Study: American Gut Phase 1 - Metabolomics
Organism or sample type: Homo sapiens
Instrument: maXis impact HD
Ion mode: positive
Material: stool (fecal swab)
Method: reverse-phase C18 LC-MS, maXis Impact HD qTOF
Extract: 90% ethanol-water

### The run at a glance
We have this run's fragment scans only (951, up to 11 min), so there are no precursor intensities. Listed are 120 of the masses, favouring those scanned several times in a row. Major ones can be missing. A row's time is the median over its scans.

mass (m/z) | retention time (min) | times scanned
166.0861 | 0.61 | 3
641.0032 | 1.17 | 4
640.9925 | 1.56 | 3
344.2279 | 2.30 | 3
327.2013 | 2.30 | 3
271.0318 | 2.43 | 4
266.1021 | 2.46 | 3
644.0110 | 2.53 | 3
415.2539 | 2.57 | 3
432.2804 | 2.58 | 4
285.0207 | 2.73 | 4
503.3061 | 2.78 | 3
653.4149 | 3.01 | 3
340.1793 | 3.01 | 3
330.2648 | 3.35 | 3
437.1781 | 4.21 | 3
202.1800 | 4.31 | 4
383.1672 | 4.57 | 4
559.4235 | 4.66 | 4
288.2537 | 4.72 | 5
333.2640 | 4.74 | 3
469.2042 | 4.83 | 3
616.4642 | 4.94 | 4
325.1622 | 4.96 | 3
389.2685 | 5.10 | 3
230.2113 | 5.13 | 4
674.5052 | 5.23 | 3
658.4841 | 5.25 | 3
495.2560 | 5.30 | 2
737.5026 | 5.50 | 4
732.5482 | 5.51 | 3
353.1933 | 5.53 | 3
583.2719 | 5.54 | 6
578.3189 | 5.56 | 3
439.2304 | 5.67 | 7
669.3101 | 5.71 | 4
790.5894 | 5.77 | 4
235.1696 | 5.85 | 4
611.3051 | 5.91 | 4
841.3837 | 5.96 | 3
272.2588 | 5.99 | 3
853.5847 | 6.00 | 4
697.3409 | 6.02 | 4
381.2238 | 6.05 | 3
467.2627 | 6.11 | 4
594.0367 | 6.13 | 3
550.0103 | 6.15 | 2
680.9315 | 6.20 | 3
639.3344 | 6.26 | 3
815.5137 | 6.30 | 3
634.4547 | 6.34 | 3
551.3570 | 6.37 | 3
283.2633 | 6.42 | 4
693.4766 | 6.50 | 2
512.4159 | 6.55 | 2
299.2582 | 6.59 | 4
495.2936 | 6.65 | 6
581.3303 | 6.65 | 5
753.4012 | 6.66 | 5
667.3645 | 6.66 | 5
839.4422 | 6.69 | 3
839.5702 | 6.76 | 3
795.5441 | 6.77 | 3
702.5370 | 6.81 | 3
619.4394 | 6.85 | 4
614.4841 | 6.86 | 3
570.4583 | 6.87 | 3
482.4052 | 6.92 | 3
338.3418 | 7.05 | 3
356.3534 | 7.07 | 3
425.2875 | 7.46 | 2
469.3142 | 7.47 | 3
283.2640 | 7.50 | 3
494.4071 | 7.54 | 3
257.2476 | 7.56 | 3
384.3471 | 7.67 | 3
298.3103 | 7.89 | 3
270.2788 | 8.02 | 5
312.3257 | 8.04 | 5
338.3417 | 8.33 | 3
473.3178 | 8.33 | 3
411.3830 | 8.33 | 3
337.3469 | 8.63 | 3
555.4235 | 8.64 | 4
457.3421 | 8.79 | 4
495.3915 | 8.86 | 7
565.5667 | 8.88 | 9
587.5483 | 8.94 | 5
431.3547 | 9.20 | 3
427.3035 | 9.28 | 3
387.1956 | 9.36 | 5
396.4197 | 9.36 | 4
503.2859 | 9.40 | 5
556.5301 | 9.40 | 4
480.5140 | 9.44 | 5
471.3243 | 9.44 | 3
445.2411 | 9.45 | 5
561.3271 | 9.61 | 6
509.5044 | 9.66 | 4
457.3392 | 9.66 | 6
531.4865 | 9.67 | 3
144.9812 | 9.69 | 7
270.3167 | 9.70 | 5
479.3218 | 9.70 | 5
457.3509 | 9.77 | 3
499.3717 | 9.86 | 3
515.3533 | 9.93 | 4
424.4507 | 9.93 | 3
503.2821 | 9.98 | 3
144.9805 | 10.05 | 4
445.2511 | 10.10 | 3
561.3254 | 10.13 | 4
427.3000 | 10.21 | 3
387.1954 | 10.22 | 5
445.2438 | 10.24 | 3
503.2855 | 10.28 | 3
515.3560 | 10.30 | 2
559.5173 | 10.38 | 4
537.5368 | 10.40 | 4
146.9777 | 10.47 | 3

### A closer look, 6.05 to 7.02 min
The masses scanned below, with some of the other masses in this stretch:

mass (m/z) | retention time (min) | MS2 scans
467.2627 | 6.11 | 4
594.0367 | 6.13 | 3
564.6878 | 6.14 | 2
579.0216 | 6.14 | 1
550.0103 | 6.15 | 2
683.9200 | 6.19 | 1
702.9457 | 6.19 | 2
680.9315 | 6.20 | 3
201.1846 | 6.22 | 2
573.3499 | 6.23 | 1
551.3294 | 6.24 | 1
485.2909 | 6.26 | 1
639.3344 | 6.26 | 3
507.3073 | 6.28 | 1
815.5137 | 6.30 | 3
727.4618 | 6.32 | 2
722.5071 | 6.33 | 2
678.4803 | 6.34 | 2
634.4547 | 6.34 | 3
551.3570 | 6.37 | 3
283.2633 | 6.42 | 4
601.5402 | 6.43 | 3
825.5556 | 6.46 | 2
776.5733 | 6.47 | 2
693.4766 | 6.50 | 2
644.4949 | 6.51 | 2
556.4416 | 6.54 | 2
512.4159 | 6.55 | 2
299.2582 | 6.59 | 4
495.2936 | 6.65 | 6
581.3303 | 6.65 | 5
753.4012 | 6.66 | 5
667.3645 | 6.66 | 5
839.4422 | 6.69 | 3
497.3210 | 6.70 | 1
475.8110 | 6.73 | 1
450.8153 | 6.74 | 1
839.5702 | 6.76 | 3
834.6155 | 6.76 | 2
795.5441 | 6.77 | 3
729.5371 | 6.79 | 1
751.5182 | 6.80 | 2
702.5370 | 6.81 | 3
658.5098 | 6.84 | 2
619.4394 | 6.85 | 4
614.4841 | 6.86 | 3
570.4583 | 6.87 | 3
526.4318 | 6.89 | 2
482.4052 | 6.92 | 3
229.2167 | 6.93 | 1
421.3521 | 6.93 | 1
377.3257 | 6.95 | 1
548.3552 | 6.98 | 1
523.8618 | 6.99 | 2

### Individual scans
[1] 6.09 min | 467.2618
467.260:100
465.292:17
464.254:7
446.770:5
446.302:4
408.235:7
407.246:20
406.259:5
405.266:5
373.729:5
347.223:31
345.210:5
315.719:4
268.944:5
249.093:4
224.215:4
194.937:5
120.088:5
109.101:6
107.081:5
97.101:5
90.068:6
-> Best ion formula, uncertain: C23H40NaO8+. A better scan would help confirm this.

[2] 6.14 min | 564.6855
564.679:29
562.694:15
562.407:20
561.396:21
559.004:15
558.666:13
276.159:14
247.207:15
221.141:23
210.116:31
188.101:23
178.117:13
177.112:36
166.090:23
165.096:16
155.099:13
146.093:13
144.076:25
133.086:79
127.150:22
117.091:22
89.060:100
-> By mass alone: 144.076 C5H10N3O2+, 89.060 C4H9O2+. Possible markers: 89.060 (polyethylene glycol unit).

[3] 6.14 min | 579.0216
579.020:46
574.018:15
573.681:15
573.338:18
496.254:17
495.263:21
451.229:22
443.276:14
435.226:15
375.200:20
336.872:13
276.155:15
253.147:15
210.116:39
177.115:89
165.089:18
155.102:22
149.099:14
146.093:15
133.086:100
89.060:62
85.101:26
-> By mass alone: 133.086 C6H13O3+, 89.060 C4H9O2+, 85.101 C6H13+. Possible markers: 133.086 (polyethylene glycol unit), 89.060 (polyethylene glycol unit).

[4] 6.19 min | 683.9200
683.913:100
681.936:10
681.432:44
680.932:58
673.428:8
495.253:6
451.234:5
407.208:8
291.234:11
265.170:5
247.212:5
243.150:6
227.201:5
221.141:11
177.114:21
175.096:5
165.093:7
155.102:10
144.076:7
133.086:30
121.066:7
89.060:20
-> By mass alone: 144.076 C5H10N3O2+, 89.060 C4H9O2+. Possible markers: 89.060 (polyethylene glycol unit).

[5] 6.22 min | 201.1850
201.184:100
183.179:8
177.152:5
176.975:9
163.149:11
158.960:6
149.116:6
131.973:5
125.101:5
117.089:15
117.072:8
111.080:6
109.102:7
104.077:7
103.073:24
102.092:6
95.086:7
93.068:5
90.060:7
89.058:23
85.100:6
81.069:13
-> The ion is C12H25O2+.

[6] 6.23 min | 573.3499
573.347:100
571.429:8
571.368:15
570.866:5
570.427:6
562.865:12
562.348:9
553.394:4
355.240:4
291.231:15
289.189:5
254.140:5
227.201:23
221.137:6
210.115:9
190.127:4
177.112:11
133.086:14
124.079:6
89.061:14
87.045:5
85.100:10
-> By mass alone: 133.086 C6H13O3+, 87.045 C4H7O2+. Possible markers: 133.086 (polyethylene glycol unit).

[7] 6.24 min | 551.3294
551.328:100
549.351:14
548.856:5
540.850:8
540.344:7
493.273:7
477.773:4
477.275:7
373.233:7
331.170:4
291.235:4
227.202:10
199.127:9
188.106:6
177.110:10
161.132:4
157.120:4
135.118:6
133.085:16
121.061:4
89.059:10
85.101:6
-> By mass alone: 161.132 C12H17+, 89.059 C4H9O2+, 85.101 C6H13+. Possible markers: 89.059 (polyethylene glycol unit).

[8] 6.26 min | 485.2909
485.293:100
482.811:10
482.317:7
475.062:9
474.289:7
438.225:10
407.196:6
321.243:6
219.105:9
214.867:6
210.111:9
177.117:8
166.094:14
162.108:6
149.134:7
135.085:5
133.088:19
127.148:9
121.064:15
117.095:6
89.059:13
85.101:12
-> By mass alone: 127.148 C9H19+, 89.059 C4H9O2+, 85.101 C6H13+. Possible markers: 89.059 (polyethylene glycol unit).

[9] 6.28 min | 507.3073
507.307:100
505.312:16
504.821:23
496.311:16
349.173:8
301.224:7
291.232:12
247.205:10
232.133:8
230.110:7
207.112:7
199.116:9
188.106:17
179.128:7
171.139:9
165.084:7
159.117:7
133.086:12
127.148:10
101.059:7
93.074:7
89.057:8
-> By mass alone: 159.117 C12H15+, 127.148 C9H19+.

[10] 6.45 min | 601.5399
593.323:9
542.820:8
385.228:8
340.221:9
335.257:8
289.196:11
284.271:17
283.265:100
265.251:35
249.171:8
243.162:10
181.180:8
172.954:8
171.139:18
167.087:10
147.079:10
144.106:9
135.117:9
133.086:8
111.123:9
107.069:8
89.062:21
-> Best ion formula, uncertain: C36H73O6+.

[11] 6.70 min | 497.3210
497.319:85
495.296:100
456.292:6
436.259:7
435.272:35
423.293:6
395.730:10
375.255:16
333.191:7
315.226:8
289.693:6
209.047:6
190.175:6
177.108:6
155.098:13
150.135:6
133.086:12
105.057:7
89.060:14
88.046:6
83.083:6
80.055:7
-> By mass alone: 89.060 C4H9O2+.

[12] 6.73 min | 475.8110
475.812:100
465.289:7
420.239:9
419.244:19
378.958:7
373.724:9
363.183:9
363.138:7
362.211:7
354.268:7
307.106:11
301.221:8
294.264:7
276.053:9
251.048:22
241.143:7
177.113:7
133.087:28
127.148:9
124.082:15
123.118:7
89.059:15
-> By mass alone: 127.148 C9H19+, 89.059 C4H9O2+. Possible markers: 89.059 (polyethylene glycol unit).

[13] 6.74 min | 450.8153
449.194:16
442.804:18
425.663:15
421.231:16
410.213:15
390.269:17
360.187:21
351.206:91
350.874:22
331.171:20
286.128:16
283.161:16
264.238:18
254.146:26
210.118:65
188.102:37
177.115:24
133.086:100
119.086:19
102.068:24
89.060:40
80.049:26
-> By mass alone: 133.086 C6H13O3+, 119.086 C9H11+, 89.060 C4H9O2+, 80.049 C5H6N+. Possible markers: 133.086 (polyethylene glycol unit), 89.060 (polyethylene glycol unit).

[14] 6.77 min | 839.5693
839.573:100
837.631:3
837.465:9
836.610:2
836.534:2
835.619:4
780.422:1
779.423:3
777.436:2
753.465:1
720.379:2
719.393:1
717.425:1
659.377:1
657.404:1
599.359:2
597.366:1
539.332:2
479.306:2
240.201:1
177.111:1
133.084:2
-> Best ion formula, uncertain: C41H84NaO15+. Another ion of the same compound would help confirm this.

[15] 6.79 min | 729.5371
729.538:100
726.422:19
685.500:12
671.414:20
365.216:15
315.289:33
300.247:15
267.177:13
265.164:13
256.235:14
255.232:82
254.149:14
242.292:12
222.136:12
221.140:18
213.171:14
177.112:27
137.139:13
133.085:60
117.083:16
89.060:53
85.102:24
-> Best ion formula, uncertain: C37H77O13+.

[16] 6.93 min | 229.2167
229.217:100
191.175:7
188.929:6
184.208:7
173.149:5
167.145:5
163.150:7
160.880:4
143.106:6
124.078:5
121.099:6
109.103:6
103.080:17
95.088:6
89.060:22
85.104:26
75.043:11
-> Ion C14H29O2+, likely [M+H]+ of C14H28O2; structure open.

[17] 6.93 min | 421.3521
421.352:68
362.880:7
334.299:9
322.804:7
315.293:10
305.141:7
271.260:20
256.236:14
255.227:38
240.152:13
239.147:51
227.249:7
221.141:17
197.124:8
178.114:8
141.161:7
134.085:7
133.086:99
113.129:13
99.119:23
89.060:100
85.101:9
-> Ion C23H49O6+, likely [M+H]+ of C23H48O6; structure open. Class: Organooxygen compounds. A better scan would help confirm this.
Ranked candidates for C23H48O6 [M+H]+:
44% 2-[2-[2-[2-(2-tridecoxyethoxy)ethoxy]ethoxy]ethoxy]ethanol, CCCCCCCCCCCCCOCCOCCOCCOCCOCCO
56% not listed
Peaks:
421.352 = precursor
239.147 = C10H23O6+ (C13H26 lost)
85.101 = C6H13+

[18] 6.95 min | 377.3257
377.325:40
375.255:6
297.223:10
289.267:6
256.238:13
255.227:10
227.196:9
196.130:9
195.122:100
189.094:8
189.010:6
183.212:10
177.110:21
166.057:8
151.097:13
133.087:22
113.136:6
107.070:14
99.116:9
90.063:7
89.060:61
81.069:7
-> [M+H]+ of C21H44O5; a weak lead is 2-[2-[2-(2-tridecoxyethoxy)ethoxy]ethoxy]ethanol, CCCCCCCCCCCCCOCCOCCOCCOCCO or something close to it. Class: Organooxygen compounds. A better scan would help confirm this.
Peaks:
377.325 = precursor
195.122 = C8H19O5+ (C13H26 lost)
151.097 = C6H15O4+
107.070 = C4H11O3+
81.069 = C6H9+

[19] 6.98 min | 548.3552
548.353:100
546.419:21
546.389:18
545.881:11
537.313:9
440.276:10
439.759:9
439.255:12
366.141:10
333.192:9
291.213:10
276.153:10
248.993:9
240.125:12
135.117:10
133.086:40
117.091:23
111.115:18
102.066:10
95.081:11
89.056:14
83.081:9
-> Best ion formula, uncertain: C26H55KNO8+. Another ion of the same compound would help confirm this.

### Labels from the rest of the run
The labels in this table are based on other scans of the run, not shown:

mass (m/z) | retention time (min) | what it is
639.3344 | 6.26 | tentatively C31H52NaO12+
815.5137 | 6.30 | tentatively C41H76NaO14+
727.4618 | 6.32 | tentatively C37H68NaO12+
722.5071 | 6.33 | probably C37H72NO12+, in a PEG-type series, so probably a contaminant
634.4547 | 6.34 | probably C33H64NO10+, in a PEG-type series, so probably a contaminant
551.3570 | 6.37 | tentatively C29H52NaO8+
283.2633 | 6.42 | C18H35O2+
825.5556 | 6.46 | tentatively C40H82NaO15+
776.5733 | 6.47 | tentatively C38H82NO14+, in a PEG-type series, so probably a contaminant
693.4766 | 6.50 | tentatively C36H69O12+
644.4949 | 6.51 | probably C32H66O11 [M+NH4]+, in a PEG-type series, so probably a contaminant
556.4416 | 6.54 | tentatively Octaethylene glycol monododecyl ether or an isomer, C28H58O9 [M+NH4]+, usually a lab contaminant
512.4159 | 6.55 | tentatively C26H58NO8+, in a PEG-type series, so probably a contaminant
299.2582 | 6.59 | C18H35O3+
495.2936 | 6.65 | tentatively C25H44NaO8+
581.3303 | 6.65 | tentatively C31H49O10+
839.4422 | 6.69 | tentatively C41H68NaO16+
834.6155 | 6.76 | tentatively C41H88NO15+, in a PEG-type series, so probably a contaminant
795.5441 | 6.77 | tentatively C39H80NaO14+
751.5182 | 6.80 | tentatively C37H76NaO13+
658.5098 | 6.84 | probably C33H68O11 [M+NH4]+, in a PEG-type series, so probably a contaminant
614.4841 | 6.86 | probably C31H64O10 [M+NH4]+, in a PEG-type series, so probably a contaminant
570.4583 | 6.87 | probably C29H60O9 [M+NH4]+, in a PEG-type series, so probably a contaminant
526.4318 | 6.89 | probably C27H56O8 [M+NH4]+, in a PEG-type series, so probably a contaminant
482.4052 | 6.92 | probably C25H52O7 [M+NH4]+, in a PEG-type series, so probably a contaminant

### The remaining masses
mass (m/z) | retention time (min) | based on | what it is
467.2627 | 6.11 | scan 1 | tentatively C23H40NaO8+
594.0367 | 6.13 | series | likely a PEG-type polymer or detergent, in a series with steps of C2H4O
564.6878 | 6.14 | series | likely a PEG-type polymer or detergent, in a series with steps of C2H4O
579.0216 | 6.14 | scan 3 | unknown
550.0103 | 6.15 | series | likely a PEG-type polymer or detergent, in a series with steps of C2H4O
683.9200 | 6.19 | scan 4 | unknown
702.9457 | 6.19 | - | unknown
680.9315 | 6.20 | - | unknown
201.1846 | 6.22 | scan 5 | probably C12H25O2+
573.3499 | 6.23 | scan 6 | unknown
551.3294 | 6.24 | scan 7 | unknown
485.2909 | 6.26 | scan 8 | unknown
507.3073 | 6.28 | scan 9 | unknown
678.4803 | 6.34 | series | likely a PEG-type polymer or detergent, in a series with steps of C2H4O
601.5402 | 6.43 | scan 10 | tentatively C36H73O6+
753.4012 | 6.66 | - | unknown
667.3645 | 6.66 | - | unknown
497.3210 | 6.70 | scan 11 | unknown
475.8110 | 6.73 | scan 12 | unknown
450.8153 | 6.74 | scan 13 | unknown
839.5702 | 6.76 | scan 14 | tentatively C41H84NaO15+
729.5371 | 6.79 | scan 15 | tentatively C37H77O13+
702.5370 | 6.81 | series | likely a PEG-type polymer or detergent, in a series with steps of C2H4O
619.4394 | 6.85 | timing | probably [M+Na]+ of the molecule that gives 614.4841 (C31H64O10), in a PEG-type series, so probably a contaminant
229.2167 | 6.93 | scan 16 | probably C14H28O2 [M+H]+
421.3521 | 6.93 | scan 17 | probably C23H48O6 [M+H]+
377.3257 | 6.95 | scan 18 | tentatively 2-[2-[2-(2-tridecoxyethoxy)ethoxy]ethoxy]ethanol or an isomer, C21H44O5 [M+H]+, usually a lab contaminant
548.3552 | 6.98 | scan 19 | tentatively C26H55KNO8+
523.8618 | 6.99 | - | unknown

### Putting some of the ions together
- At 6.86 min, 2 masses probably come from one molecule, C31H64O10, in a PEG-type series, so probably a contaminant: 614.4841 [M+NH4]+ and 619.4394 [M+Na]+.